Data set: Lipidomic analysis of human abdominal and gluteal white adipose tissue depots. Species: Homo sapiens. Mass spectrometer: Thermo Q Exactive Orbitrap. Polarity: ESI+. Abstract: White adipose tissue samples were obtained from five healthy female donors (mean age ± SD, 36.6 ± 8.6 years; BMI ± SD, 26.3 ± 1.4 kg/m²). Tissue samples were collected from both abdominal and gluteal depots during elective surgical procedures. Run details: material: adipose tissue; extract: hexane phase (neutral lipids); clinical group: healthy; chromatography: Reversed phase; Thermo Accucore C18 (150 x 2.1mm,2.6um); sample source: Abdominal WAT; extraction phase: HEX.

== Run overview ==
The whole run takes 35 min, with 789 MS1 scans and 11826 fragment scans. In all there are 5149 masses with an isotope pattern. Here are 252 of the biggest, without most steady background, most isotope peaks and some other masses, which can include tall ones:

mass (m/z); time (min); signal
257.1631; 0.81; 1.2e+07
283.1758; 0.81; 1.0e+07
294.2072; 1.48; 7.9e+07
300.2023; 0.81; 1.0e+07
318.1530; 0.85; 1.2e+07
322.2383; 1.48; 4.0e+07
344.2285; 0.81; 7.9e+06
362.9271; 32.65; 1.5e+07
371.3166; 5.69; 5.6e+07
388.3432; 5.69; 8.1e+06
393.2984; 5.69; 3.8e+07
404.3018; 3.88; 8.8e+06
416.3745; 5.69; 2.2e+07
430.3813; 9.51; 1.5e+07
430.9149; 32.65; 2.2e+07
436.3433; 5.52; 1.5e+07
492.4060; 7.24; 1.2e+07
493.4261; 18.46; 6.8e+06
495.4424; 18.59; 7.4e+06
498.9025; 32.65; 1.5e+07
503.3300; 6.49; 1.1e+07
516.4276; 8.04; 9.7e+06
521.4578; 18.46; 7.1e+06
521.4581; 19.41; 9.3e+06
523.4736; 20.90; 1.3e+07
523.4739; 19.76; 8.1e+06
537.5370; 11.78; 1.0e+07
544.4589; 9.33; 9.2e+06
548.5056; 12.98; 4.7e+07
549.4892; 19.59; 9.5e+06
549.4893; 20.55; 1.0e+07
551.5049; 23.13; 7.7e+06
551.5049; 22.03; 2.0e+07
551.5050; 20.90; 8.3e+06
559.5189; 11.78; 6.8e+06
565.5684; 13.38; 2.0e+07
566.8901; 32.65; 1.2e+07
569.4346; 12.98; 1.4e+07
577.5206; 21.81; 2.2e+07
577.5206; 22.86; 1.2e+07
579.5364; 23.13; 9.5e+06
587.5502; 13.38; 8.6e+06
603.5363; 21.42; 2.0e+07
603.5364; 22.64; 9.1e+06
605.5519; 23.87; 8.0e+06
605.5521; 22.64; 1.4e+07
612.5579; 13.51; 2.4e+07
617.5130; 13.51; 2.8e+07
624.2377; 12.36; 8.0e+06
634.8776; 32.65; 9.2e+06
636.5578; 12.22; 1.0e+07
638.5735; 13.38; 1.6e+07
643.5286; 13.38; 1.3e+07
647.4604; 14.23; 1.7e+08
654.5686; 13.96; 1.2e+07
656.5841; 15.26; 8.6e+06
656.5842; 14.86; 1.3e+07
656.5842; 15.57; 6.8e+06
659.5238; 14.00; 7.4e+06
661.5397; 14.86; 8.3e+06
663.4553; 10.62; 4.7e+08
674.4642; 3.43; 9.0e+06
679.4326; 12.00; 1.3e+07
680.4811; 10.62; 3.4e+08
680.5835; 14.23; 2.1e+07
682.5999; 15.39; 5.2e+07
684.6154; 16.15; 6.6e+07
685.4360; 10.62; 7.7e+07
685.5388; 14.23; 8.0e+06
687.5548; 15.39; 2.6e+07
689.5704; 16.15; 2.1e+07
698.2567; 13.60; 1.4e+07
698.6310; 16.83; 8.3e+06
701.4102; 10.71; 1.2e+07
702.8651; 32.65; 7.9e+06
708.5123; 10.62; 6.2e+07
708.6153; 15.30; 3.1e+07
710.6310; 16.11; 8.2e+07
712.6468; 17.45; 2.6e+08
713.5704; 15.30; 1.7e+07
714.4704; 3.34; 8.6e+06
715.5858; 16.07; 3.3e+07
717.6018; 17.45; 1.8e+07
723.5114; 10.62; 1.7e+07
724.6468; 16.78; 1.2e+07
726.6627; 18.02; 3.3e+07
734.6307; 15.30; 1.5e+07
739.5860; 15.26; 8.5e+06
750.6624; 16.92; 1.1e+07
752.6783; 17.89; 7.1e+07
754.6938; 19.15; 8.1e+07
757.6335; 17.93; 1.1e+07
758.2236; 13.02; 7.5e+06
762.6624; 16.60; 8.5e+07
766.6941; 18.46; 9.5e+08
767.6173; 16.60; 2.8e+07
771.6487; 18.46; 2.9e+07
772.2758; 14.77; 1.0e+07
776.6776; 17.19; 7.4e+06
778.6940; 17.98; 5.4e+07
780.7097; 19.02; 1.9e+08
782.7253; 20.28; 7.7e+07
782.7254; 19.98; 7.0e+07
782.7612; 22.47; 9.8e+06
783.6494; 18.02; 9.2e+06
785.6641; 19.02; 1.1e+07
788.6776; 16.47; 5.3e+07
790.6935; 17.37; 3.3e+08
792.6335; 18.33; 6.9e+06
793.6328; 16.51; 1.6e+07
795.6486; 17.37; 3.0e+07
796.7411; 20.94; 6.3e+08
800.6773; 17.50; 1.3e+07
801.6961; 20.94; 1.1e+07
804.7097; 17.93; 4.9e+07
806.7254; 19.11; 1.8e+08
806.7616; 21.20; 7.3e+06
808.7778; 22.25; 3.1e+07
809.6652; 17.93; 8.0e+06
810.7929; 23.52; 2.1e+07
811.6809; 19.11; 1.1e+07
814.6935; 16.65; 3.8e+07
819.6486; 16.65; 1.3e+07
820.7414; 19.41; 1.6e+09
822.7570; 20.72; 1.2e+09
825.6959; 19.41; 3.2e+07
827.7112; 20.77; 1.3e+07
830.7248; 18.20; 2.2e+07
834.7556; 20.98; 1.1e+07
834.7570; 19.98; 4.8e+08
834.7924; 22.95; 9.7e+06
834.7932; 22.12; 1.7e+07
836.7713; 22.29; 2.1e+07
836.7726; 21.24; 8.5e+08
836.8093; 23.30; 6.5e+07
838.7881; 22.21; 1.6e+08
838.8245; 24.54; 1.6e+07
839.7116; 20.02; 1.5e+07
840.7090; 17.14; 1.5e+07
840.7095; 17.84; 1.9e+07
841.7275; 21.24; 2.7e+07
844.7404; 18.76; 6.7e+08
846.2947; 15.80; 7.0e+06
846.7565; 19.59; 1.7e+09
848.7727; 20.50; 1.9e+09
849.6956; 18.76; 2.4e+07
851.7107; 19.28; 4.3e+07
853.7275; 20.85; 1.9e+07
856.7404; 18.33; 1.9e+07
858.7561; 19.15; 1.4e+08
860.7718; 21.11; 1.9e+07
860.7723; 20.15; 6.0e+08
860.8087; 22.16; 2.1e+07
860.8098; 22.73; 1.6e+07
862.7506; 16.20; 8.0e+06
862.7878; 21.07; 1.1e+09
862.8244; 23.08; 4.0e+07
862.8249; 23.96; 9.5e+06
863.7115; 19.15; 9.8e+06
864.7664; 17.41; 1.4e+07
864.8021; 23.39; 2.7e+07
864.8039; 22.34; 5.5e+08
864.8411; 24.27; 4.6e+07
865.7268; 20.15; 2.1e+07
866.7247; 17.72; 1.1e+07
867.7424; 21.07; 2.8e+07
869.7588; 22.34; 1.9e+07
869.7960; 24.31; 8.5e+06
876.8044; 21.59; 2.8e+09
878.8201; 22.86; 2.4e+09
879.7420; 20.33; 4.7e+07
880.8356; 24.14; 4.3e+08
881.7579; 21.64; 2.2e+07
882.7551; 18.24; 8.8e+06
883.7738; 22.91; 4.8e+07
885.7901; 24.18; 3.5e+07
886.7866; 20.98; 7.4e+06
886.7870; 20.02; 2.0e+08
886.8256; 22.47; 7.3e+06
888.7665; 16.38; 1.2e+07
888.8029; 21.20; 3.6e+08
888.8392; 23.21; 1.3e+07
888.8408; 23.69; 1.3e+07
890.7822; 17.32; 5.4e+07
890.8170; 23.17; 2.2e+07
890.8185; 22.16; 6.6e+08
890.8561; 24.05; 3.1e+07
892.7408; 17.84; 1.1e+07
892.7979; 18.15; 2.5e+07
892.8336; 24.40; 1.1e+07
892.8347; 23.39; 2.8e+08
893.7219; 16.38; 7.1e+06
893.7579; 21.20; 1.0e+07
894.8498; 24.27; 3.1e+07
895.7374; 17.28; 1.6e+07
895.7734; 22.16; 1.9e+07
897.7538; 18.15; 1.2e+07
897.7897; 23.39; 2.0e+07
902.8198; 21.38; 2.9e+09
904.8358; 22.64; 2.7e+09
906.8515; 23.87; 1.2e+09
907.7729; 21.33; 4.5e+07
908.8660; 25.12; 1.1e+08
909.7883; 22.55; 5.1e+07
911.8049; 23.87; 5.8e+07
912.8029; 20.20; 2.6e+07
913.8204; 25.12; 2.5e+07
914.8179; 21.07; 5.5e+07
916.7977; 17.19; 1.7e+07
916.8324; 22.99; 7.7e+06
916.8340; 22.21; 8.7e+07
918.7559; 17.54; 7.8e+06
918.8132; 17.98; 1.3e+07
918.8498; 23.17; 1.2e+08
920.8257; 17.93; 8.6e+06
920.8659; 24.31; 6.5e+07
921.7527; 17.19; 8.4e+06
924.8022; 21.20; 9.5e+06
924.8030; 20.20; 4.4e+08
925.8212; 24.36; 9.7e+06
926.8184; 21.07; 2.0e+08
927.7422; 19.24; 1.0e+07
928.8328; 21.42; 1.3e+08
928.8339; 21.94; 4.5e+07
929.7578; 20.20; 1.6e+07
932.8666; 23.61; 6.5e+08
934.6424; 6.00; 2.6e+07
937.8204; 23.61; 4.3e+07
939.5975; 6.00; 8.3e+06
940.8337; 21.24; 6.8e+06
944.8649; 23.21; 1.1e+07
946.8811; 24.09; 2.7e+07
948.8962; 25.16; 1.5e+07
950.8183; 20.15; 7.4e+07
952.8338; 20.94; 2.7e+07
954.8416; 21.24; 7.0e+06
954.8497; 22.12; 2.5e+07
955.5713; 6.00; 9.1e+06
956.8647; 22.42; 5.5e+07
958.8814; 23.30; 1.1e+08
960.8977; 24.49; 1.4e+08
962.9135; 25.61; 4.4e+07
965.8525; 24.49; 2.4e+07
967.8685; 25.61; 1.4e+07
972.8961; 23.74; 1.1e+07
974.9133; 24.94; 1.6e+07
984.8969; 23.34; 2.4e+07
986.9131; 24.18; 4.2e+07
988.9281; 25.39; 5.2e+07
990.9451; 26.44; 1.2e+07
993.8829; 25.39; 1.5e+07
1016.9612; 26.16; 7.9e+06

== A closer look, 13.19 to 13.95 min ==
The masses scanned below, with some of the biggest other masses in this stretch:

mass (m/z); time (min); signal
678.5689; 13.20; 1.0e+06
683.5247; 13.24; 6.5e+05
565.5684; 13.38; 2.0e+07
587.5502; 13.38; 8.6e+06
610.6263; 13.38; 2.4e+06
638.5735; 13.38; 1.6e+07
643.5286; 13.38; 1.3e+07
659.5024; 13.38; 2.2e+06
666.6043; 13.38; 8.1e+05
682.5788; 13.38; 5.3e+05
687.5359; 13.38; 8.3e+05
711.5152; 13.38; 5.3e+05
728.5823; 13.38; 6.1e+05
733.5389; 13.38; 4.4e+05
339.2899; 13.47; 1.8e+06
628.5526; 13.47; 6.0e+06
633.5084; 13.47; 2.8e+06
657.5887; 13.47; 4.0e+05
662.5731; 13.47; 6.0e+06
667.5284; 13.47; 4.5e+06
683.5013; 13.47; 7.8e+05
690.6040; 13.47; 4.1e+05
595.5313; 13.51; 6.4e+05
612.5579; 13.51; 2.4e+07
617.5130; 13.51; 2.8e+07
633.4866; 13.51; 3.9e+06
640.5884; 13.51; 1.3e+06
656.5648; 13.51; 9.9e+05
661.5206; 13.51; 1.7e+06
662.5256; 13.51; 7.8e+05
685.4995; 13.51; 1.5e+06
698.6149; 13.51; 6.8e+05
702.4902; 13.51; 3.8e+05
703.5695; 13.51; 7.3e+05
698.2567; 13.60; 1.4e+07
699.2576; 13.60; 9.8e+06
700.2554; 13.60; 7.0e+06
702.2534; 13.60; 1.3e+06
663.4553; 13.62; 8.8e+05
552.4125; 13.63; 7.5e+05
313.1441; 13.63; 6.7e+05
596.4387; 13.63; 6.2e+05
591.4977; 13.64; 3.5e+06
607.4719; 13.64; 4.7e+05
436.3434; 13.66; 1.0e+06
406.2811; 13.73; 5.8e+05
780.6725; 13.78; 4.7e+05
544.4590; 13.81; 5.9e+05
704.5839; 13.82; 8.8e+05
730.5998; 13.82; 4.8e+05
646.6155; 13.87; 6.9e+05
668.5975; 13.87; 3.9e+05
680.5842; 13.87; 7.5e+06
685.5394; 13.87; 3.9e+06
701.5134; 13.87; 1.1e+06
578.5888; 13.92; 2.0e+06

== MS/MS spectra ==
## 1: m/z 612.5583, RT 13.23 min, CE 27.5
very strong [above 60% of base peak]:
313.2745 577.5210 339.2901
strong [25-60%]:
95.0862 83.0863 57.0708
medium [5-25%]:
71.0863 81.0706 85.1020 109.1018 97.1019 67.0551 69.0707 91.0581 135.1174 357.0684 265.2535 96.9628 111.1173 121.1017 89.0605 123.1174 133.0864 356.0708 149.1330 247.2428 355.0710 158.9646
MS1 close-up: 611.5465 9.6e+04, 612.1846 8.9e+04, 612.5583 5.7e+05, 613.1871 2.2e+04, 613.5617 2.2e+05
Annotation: Level 3: DG 16:0_18:1 | C37H70O5 | [M+NH4]+. Double-bond positions are not determined.
Fragment ions: m/z 57.0708 C4H9+ | m/z 67.0551 C5H7+ | m/z 69.0707 C5H9+ | m/z 71.0863 C5H11+ | m/z 81.0706 C6H9+ | m/z 83.0863 C6H11+ | m/z 85.1020 C6H13+ | m/z 95.0862 C7H11+ | m/z 97.1019 C7H13+ | m/z 109.1018 C8H13+ | m/z 111.1173 C8H15+ | m/z 247.2428 C18H31+ | m/z 265.2535 C18H33O+ | m/z 313.2745 C19H37O3+ | m/z 577.5210 C37H69O4+ (H2O + NH3 lost)

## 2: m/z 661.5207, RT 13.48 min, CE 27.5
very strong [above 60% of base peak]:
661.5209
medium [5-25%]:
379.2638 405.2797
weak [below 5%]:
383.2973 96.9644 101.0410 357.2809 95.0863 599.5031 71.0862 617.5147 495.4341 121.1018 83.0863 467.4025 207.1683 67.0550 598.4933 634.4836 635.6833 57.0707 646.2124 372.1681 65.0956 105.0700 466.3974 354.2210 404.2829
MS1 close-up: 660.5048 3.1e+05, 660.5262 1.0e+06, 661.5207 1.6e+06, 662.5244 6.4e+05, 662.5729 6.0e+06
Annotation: Tentative composition C39H72NaO6+. The selected precursor is its M+2 isotope peak.

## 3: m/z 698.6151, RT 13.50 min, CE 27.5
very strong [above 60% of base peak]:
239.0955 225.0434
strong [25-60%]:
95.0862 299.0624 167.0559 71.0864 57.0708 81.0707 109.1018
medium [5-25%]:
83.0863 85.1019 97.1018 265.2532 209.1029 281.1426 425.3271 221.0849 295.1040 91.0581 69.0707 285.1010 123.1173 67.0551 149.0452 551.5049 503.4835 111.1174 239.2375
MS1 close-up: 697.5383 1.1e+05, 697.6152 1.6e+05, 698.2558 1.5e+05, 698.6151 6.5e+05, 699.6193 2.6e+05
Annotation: Fragments with one fitting formula: 149.0452 C5H9O5+, 111.1174 C8H15+, 109.1018 C8H13+, 97.1018 C7H13+, 95.0862 C7H11+, 85.1019 C6H13+, 83.0863 C6H11+, 81.0707 C6H9+, 71.0864 C5H11+, 69.0707 C5H9+, 67.0551 C5H7+.

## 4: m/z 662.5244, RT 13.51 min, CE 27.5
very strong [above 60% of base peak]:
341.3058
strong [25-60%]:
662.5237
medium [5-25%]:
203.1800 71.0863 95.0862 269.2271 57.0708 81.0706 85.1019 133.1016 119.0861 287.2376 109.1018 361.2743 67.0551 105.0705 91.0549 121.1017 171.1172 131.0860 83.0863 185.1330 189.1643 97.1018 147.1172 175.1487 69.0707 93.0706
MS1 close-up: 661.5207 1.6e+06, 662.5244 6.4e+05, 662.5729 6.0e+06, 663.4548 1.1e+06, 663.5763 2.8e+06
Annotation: Fragments with one fitting formula: 147.1172 C11H15+, 133.1016 C10H13+, 131.0860 C10H11+, 119.0861 C9H11+, 109.1018 C8H13+, 105.0705 C8H9+, 97.1018 C7H13+, 95.0862 C7H11+, 93.0706 C7H9+, 91.0549 C7H7+, 85.1019 C6H13+, 83.0863 C6H11+, 81.0706 C6H9+, 71.0863 C5H11+, 69.0707 C5H9+, 67.0551 C5H7+. The spectrum may be mixed.

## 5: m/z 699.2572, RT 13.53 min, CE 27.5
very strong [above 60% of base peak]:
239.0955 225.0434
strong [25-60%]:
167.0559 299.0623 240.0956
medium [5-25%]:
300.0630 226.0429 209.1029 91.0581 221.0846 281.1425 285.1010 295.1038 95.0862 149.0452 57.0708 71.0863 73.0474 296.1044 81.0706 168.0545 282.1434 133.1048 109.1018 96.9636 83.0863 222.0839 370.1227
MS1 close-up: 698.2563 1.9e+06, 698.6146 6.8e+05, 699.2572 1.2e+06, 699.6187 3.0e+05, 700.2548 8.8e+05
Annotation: Fragments with one fitting formula: 149.0452 C5H9O5+, 109.1018 C8H13+, 95.0862 C7H11+, 83.0863 C6H11+, 81.0706 C6H9+, 71.0863 C5H11+.

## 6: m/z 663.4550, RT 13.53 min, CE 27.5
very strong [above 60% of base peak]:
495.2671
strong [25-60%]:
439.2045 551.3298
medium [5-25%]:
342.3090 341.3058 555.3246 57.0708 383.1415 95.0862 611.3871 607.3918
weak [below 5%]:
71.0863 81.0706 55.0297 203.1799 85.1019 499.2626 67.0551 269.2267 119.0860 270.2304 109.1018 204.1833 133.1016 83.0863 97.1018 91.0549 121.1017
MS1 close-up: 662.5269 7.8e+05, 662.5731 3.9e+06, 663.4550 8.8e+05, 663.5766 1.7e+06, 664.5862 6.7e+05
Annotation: Tentatively Tris(2,4-di-tert-butylphenyl)phosphate, CC(C)(C)c1ccc(OP(=O)(Oc2ccc(C(C)(C)C)cc2C(C)(C)C)Oc2ccc(C(C)(C)C)cc2C(C)(C)C)c(C(C)(C)C)c1 (C42H63O4P, [M+H]+). The spectrum may be mixed.
Ranked candidates for C42H63O4P [M+H]+: 55% Tris(2,4-di-tert-butylphenyl)phosphate, CC(C)(C)c1ccc(OP(=O)(Oc2ccc(C(C)(C)C)cc2C(C)(C)C)Oc2ccc(C(C)(C)C)cc2C(C)(C)C)c(C(C)(C)C)c1 | 10% tris(3,5-ditert-butylphenyl) phosphate, CC(C)(C)c1cc(OP(=O)(Oc2cc(C(C)(C)C)cc(C(C)(C)C)c2)Oc2cc(C(C)(C)C)cc(C(C)(C)C)c2)cc(C(C)(C)C)c1 | 6% tris(2,5-ditert-butylphenyl) phosphate, CC(C)(C)c1ccc(C(C)(C)C)c(OP(=O)(Oc2cc(C(C)(C)C)ccc2C(C)(C)C)Oc2cc(C(C)(C)C)ccc2C(C)(C)C)c1 | 5% tris(3,4-ditert-butylphenyl) phosphate, CC(C)(C)c1ccc(OP(=O)(Oc2ccc(C(C)(C)C)c(C(C)(C)C)c2)Oc2ccc(C(C)(C)C)c(C(C)(C)C)c2)cc1C(C)(C)C | 24% something else
Fragment ions: m/z 57.0708 C4H9+ | m/z 71.0863 C5H11+ | m/z 81.0706 C6H9+ | m/z 85.1019 C6H13+ | m/z 95.0862 C7H11+ | m/z 203.1799 C15H23+ | m/z 439.2045 C26H32O4P+ | m/z 495.2671 C30H40O4P+ | m/z 551.3298 C34H48O4P+

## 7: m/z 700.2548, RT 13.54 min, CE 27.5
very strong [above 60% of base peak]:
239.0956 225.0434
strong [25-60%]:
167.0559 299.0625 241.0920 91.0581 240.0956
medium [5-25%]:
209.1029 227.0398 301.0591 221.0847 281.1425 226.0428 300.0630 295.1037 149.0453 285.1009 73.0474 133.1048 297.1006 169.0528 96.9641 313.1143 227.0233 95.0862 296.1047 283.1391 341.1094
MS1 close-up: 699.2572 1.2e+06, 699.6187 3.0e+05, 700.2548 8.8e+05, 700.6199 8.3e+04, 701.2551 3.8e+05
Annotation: Likely siloxane background ion. A better scan would help confirm this.

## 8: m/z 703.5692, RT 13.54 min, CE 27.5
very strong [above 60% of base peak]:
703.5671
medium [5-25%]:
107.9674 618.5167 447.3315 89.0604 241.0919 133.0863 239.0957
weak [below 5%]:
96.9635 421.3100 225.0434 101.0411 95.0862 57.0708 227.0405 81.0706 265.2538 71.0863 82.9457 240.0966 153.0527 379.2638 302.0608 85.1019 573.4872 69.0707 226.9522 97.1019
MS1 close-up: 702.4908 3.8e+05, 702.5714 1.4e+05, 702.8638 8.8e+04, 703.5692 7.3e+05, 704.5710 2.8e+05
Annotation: Fragments with one fitting formula: 133.0863 C6H13O3+, 97.1019 C7H13+, 95.0862 C7H11+, 89.0604 C4H9O2+, 85.1019 C6H13+, 81.0706 C6H9+, 71.0863 C5H11+, 69.0707 C5H9+. Often a marker: 133.0863 (polyethylene glycol unit), 89.0604 (polyethylene glycol unit); isomers are possible.

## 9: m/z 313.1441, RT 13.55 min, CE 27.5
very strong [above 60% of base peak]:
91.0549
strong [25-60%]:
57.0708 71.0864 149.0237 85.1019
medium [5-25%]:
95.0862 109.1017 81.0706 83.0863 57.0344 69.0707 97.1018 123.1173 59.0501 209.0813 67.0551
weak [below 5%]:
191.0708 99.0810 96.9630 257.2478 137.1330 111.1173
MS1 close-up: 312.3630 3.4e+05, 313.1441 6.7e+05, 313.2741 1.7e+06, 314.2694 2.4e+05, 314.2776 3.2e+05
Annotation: [M+H]+ of C19H20O4; probably Benzyl butyl phthalate, CCCCOC(=O)c1ccccc1C(=O)OCc1ccccc1 or a near isomer. Class: Benzene and substituted derivatives. The spectrum may be mixed.
Ranked candidates for C19H20O4 [M+H]+: 18% Benzyl butyl phthalate, CCCCOC(=O)c1ccccc1C(=O)OCc1ccccc1 | 82% something else
Fragment ions: m/z 57.0344 C3H5O+ | m/z 57.0708 C4H9+ | m/z 59.0501 C3H7O+ | m/z 67.0551 C5H7+ | m/z 69.0707 C5H9+ | m/z 71.0864 C5H11+ | m/z 81.0706 C6H9+ | m/z 83.0863 C6H11+ | m/z 85.1019 C6H13+ | m/z 91.0549 C7H7+ | m/z 95.0862 C7H11+ | m/z 97.1018 C7H13+ | m/z 99.0810 C6H11O+ | m/z 109.1017 C8H13+ | m/z 149.0237 C8H5O3+ | m/z 191.0708 C11H11O3+ | m/z 209.0813 C11H13O4+

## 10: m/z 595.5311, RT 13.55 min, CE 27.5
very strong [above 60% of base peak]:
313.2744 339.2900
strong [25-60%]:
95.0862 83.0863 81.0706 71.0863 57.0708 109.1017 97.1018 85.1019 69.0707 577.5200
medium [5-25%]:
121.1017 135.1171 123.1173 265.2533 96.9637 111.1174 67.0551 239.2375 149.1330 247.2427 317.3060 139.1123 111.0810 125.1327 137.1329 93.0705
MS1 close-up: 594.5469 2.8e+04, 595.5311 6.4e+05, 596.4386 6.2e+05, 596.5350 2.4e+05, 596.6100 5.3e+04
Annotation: This mass peaks at the same time as that of scan 1, and the two masses fit one molecule, C37H70O5, as [M+NH4]+ there and [M+H]+ here. So this ion is probably C37H71O5+.
Fragment ions: m/z 57.0708 C4H9+ | m/z 67.0551 C5H7+ | m/z 69.0707 C5H9+ | m/z 71.0863 C5H11+ | m/z 81.0706 C6H9+ | m/z 83.0863 C6H11+ | m/z 85.1019 C6H13+ | m/z 93.0705 C7H9+ | m/z 95.0862 C7H11+ | m/z 97.1018 C7H13+ | m/z 109.1017 C8H13+ | m/z 111.0810 C7H11O+ | m/z 111.1174 C8H15+ | m/z 125.1327 C9H17+ | m/z 139.1123 C9H15O+ | m/z 239.2375 C16H31O+ | m/z 247.2427 C18H31+ | m/z 265.2533 C18H33O+ | m/z 317.3060 C19H41O3+

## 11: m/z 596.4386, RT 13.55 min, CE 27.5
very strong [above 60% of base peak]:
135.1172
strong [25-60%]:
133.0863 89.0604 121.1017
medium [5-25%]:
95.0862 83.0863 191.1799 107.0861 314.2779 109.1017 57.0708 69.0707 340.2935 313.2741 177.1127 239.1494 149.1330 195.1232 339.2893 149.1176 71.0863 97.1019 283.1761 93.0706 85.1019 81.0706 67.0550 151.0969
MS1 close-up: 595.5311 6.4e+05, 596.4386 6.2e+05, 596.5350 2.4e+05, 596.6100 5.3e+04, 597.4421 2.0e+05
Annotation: Tentative composition C30H62NO10+.
Fragment ions: m/z 57.0708 C4H9+ | m/z 67.0550 C5H7+ | m/z 69.0707 C5H9+ | m/z 71.0863 C5H11+ | m/z 81.0706 C6H9+ | m/z 83.0863 C6H11+ | m/z 85.1019 C6H13+ | m/z 89.0604 C4H9O2+ | m/z 93.0706 C7H9+ | m/z 95.0862 C7H11+ | m/z 97.1019 C7H13+ | m/z 107.0861 C8H11+ | m/z 109.1017 C8H13+ | m/z 133.0863 C6H13O3+ | m/z 151.0969 C6H15O4+ | m/z 177.1127 C8H17O4+ | m/z 191.1799 C14H23+ | m/z 195.1232 C8H19O5+ | m/z 239.1494 C10H23O6+ | m/z 283.1761 C12H27O7+

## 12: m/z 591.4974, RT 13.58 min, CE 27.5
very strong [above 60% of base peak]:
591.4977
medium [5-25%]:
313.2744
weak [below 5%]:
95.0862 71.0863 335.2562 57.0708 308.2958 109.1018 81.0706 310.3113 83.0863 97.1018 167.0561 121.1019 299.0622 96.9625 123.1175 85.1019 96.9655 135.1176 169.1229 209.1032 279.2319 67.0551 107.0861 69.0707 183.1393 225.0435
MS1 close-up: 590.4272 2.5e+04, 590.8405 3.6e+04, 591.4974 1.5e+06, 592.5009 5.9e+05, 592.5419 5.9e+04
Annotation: C35H68NaO5+; most likely C35H68O5 as [M+Na]+. No structure assigned. A better scan would help confirm this.
Fragment ions: m/z 57.0708 C4H9+ | m/z 67.0551 C5H7+ | m/z 69.0707 C5H9+ | m/z 71.0863 C5H11+ | m/z 81.0706 C6H9+ | m/z 83.0863 C6H11+ | m/z 85.1019 C6H13+ | m/z 95.0862 C7H11+ | m/z 97.1018 C7H13+ | m/z 107.0861 C8H11+ | m/z 109.1018 C8H13+ | m/z 169.1229 C10H17O2+ | m/z 183.1393 C11H19O2+ | m/z 279.2319 C16H32NaO2+ | m/z 591.4977 precursor

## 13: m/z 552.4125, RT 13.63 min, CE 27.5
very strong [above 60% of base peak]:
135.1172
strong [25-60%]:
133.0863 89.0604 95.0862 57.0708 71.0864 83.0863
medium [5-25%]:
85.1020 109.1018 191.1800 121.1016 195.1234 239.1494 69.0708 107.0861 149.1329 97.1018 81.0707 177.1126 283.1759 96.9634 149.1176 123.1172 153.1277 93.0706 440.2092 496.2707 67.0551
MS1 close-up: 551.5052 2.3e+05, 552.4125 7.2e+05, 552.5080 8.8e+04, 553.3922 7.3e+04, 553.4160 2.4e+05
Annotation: Tentative composition C28H58NO9+.
Fragment ions: m/z 57.0708 C4H9+ | m/z 67.0551 C5H7+ | m/z 69.0708 C5H9+ | m/z 71.0864 C5H11+ | m/z 81.0707 C6H9+ | m/z 83.0863 C6H11+ | m/z 85.1020 C6H13+ | m/z 89.0604 C4H9O2+ | m/z 93.0706 C7H9+ | m/z 95.0862 C7H11+ | m/z 97.1018 C7H13+ | m/z 107.0861 C8H11+ | m/z 109.1018 C8H13+ | m/z 133.0863 C6H13O3+ | m/z 153.1277 C10H17O+ | m/z 177.1126 C8H17O4+ | m/z 191.1800 C14H23+ | m/z 195.1234 C8H19O5+ | m/z 239.1494 C10H23O6+ | m/z 283.1759 C12H27O7+

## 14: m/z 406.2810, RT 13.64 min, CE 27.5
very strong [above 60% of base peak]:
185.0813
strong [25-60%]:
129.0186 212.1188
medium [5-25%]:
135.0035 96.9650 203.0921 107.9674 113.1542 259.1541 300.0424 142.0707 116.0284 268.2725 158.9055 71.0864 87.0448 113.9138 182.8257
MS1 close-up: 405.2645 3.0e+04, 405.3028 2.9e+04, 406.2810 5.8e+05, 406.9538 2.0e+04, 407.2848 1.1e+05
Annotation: C20H40NO7+; most likely C20H36O7 as [M+NH4]+. No structure assigned. A better scan would help confirm this.
Ranked candidates for C20H36O7 [M+NH4]+: 16% CCCCCCOC(=O)C(O)(CC(=O)OCCCC)CC(=O)OCCCC | 9% CCCCCCOC(=O)CC(O)(CC(=O)OCCCC)C(=O)OCCCC (in silico) | 75% something else
Fragment ions: m/z 71.0864 C5H11+ | m/z 87.0448 C4H7O2+ | m/z 129.0186 C5H5O4+ | m/z 185.0813 C9H13O4+ | m/z 203.0921 C9H15O5+

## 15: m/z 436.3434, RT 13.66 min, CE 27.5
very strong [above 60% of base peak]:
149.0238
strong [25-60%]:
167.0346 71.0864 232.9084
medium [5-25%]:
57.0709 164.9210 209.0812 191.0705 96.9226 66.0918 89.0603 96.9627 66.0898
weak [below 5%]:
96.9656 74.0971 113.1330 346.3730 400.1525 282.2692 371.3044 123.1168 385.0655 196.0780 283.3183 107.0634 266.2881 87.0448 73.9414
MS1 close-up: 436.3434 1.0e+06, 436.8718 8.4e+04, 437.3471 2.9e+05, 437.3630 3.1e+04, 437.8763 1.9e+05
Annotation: Tentatively Diisononyl phthalate, CC(C)CCCCCCOC(=O)c1ccccc1C(=O)OCCCCCCC(C)C or a related isomer (C26H42O4, [M+NH4]+).
Ranked candidates for C26H42O4 [M+NH4]+: 26% Diisononyl phthalate, CC(C)CCCCCCOC(=O)c1ccccc1C(=O)OCCCCCCC(C)C | 3% 3-O-pentadecyl 1-O-propyl benzene-1,3-dicarboxylate, CCCCCCCCCCCCCCCOC(=O)c1cccc(C(=O)OCCC)c1 | 3% Dinonyl phthalate, CCCCCCCCCOC(=O)c1ccccc1C(=O)OCCCCCCCCC | 3% Octyl decyl phthalate, CCCCCCCCCCOC(=O)c1ccccc1C(=O)OCCCCCCCC | 65% something else
Fragment ions: m/z 57.0709 C4H9+ | m/z 71.0864 C5H11+ | m/z 113.1330 C8H17+ | m/z 149.0238 C8H5O3+ | m/z 167.0346 C8H7O4+ | m/z 191.0705 C11H11O3+ | m/z 209.0812 C11H13O4+

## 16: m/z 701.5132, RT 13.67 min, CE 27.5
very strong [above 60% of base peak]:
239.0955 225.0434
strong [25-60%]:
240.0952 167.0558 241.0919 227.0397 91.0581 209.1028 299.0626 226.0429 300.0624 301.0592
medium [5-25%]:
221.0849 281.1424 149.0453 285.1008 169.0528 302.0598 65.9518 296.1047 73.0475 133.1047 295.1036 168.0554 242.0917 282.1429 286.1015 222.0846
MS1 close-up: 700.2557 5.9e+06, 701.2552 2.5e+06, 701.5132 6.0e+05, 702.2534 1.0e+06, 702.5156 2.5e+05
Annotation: Ion formula C41H74KO6+; adduct and structure open. Another ion of the same compound would help confirm this. Some main peaks are unassigned, so the spectrum may be mixed. The spectrum may be mixed.

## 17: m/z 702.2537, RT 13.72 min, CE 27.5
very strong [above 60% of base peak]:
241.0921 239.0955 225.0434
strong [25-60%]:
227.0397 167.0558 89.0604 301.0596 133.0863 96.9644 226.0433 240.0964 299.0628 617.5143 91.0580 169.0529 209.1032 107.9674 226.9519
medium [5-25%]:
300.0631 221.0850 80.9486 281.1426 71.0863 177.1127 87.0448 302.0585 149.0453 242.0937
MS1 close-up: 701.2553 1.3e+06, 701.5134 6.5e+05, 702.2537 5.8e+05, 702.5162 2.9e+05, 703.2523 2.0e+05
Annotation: Fragments with one fitting formula: 149.0453 C5H9O5+, 133.0863 C6H13O3+, 89.0604 C4H9O2+, 87.0448 C4H7O2+, 71.0863 C5H11+. Often a marker: 133.0863 (polyethylene glycol unit), 89.0604 (polyethylene glycol unit); isomers are possible.

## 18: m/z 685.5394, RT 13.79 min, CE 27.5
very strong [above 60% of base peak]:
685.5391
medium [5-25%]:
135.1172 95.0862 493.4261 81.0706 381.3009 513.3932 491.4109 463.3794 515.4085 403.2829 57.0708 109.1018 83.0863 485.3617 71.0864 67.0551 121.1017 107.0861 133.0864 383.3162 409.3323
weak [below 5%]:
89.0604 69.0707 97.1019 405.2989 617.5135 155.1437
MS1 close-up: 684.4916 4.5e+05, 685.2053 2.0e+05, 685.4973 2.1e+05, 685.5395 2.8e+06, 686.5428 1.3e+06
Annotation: Appears at about the same time as scan 16, and the two masses fit one molecule, C41H74O6, as [M+K]+ there and [M+Na]+ here. So this ion is probably C41H74NaO6+.
Fragment ions: m/z 57.0708 C4H9+ | m/z 67.0551 C5H7+ | m/z 69.0707 C5H9+ | m/z 71.0864 C5H11+ | m/z 81.0706 C6H9+ | m/z 83.0863 C6H11+ | m/z 95.0862 C7H11+ | m/z 97.1019 C7H13+ | m/z 107.0861 C8H11+ | m/z 109.1018 C8H13+ | m/z 155.1437 C10H19O+ | m/z 383.3162 C21H44NaO4+ | m/z 403.2829 C23H40NaO4+ | m/z 405.2989 C23H42NaO4+ | m/z 485.3617 C29H50NaO4+ | m/z 493.4261 C29H58NaO4+ | m/z 513.3932 C31H54NaO4+ | m/z 515.4085 C31H56NaO4+ | m/z 617.5135 C37H70NaO5+ (C4H4O lost) | m/z 685.5391 precursor

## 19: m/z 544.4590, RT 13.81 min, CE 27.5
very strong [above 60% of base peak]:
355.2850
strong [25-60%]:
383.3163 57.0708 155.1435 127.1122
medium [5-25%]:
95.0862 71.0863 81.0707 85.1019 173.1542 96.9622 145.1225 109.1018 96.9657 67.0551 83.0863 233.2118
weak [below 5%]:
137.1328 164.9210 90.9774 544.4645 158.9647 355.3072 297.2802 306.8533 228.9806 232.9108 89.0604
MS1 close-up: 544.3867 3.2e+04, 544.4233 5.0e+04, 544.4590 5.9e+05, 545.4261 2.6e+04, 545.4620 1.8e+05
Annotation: Ion formula C31H62NO6+; adduct and structure open.
Fragment ions: m/z 57.0708 C4H9+ | m/z 67.0551 C5H7+ | m/z 71.0863 C5H11+ | m/z 81.0707 C6H9+ | m/z 83.0863 C6H11+ | m/z 85.1019 C6H13+ | m/z 95.0862 C7H11+ | m/z 109.1018 C8H13+ | m/z 127.1122 C8H15O+ | m/z 145.1225 C8H17O2+ | m/z 155.1435 C10H19O+ | m/z 173.1542 C10H21O2+ | m/z 233.2118 C13H29O3+ | m/z 544.4645 precursor

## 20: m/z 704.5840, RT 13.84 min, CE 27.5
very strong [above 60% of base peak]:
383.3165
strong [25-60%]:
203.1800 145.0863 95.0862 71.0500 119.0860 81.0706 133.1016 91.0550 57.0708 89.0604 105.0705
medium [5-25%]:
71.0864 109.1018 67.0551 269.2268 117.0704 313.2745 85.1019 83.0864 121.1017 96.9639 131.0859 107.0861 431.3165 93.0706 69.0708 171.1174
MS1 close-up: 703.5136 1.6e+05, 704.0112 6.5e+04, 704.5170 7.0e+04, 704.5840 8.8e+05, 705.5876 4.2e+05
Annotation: C43H78NO6+; most likely C43H74O6 as [M+NH4]+. No structure assigned.
Fragment ions: m/z 57.0708 C4H9+ | m/z 67.0551 C5H7+ | m/z 69.0708 C5H9+ | m/z 71.0500 C4H7O+ | m/z 71.0864 C5H11+ | m/z 81.0706 C6H9+ | m/z 83.0864 C6H11+ | m/z 85.1019 C6H13+ | m/z 91.0550 C7H7+ | m/z 93.0706 C7H9+ | m/z 95.0862 C7H11+ | m/z 105.0705 C8H9+ | m/z 107.0861 C8H11+ | m/z 109.1018 C8H13+ | m/z 117.0704 C9H9+ | m/z 119.0860 C9H11+ | m/z 131.0859 C10H11+ | m/z 133.1016 C10H13+ | m/z 145.0863 C7H13O3+ | m/z 171.1174 C13H15+ | m/z 203.1800 C15H23+ | m/z 313.2745 C19H37O3+ | m/z 383.3165 C23H43O4+

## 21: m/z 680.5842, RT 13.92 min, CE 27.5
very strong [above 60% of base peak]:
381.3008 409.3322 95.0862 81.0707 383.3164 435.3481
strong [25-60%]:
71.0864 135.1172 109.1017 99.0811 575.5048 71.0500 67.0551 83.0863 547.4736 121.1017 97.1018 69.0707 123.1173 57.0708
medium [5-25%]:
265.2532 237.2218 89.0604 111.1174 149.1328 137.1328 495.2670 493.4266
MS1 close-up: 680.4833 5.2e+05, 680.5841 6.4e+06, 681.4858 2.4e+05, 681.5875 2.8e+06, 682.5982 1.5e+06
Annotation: Appears at about the same time as scan 18, and the two masses fit one molecule, C41H74O6, as [M+Na]+ there and [M+NH4]+ here. triacylglycerol; TG 38:2; C41H74O6; [M+NH4]+. Only the total of carbons and double bonds is known.
Fragment ions: m/z 57.0708 C4H9+ | m/z 67.0551 C5H7+ | m/z 69.0707 C5H9+ | m/z 71.0500 C4H7O+ | m/z 71.0864 C5H11+ | m/z 81.0707 C6H9+ | m/z 83.0863 C6H11+ | m/z 95.0862 C7H11+ | m/z 97.1018 C7H13+ | m/z 99.0811 C6H11O+ | m/z 109.1017 C8H13+ | m/z 111.1174 C8H15+ | m/z 237.2218 C16H29O+ | m/z 265.2532 C18H33O+ | m/z 409.3322 C25H45O4+ | m/z 435.3481 C27H47O4+ | m/z 493.4266 C31H57O4+ | m/z 547.4736 C35H63O4+ | m/z 575.5048 C37H67O4+

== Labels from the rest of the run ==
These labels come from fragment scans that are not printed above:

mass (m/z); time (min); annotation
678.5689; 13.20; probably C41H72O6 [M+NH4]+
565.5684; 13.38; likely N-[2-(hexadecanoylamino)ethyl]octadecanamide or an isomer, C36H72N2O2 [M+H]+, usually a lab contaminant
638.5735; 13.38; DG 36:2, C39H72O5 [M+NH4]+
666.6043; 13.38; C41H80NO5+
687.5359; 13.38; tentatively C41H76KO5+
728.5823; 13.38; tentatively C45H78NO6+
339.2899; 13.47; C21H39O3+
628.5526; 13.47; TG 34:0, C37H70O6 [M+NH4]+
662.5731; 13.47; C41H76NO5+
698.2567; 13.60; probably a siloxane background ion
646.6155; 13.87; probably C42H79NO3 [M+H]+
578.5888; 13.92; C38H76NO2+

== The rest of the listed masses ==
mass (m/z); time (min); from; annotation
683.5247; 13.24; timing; probably [M+Na]+ of the molecule that gives 678.5689 (C41H72O6)
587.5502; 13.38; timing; probably [M+Na]+ of the molecule that gives 565.5684 (likely N-[2-(hexadecanoylamino)ethyl]octadecanamide or an isomer), usually a lab contaminant
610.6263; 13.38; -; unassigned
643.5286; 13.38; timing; probably [M+Na]+ of the molecule that gives 638.5735 (DG 36:2)
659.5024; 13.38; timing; probably [M+K]+ of the molecule that gives 638.5735 (DG 36:2)
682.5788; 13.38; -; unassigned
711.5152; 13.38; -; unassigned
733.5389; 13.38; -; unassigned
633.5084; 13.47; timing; probably [M+Na]+ of the molecule that gives 628.5526 (TG 34:0)
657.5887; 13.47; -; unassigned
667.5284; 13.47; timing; probably [M+Na]+ of the molecule that gives 662.5731 (C41H72O5)
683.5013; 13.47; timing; probably [M+K]+ of the molecule that gives 662.5731 (C41H72O5)
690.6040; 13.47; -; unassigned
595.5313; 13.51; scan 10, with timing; probably [M+H]+ of the molecule that gives 612.5579 (DG 16:0_18:1)
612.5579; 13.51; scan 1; DG 16:0_18:1, C37H70O5 [M+NH4]+
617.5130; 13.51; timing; probably [M+Na]+ of the molecule that gives 612.5579 (DG 16:0_18:1)
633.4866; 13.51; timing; probably [M+K]+ of the molecule that gives 612.5579 (DG 16:0_18:1)
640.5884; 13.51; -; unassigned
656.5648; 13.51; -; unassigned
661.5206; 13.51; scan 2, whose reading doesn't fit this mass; unassigned
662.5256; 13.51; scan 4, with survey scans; probably an isotope peak of 661.5206
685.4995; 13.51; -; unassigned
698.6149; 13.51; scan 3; unassigned
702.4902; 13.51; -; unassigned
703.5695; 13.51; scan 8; unassigned
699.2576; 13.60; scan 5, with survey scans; probably an isotope peak of 698.2567
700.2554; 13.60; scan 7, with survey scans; probably an isotope peak of 698.2567
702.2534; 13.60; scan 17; unassigned
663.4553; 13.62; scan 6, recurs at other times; tentatively Tris(2,4-di-tert-butylphenyl)phosphate, C42H63O4P [M+H]+ (the spectrum may be mixed), usually a lab contaminant (perhaps background, or a peak's tail)
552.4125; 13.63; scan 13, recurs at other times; tentatively C28H58NO9+ (perhaps background, or a peak's tail)
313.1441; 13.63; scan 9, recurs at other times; likely Benzyl butyl phthalate or an isomer, C19H20O4 [M+H]+ (the spectrum may be mixed), usually a lab contaminant (perhaps background, or a peak's tail)
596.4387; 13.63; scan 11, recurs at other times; tentatively C30H62NO10+ (perhaps background, or a peak's tail)
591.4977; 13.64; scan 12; probably C35H68O5 [M+Na]+
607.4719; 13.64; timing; probably [M+K]+ of the molecule that gives 591.4977 (C35H68O5)
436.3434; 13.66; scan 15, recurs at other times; tentatively Diisononyl phthalate or an isomer, C26H42O4 [M+NH4]+, usually a lab contaminant (perhaps background, or a peak's tail)
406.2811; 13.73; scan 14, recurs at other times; probably C20H36O7 [M+NH4]+ (perhaps background, or a peak's tail)
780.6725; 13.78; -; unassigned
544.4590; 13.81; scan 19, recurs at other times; C31H62NO6+ (perhaps background, or a peak's tail)
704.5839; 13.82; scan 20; probably C43H74O6 [M+NH4]+
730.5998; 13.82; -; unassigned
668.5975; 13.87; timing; probably [M+Na]+ of the molecule that gives 646.6155 (C42H79NO3)
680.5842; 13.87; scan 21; TG 38:2, C41H74O6 [M+NH4]+
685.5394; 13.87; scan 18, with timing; probably [M+Na]+ of the molecule that gives 680.5842 (TG 38:2)
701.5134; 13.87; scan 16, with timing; probably [M+K]+ of the molecule that gives 680.5842 (TG 38:2)

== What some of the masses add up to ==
- At 13.20 min, 2 masses probably come from one molecule, C41H72O6: 678.5689 [M+NH4]+ and 683.5247 [M+Na]+.
- At 13.38 min, 2 masses probably come from one molecule, likely N-[2-(hexadecanoylamino)ethyl]octadecanamide or an isomer (C36H72N2O2), usually a lab contaminant: 565.5684 [M+H]+ and 587.5502 [M+Na]+.
- At 13.38 min, 3 masses probably come from one molecule, DG 36:2 (C39H72O5): 638.5735 [M+NH4]+, 643.5286 [M+Na]+ and 659.5024 [M+K]+.
- At 13.47 min, 2 masses probably come from one molecule, TG 34:0 (C37H70O6): 628.5526 [M+NH4]+ and 633.5084 [M+Na]+.
- At 13.47 min, 3 masses probably come from one molecule, C41H72O5: 662.5731 [M+NH4]+, 667.5284 [M+Na]+ and 683.5013 [M+K]+.
- At 13.51 min, 4 masses probably come from one molecule, DG 16:0_18:1 (C37H70O5): 612.5579 [M+NH4]+, 595.5313 [M+H]+, 617.5130 [M+Na]+ and 633.4866 [M+K]+.
- At 13.64 min, 2 masses probably come from one molecule, C35H68O5: 591.4977 [M+Na]+ and 607.4719 [M+K]+.
- At 13.87 min, 3 masses probably come from one molecule, TG 38:2 (C41H74O6): 680.5842 [M+NH4]+, 685.5394 [M+Na]+ and 701.5134 [M+K]+.
- At 13.87 min, 2 masses probably come from one molecule, C42H79NO3: 646.6155 [M+H]+ and 668.5975 [M+Na]+.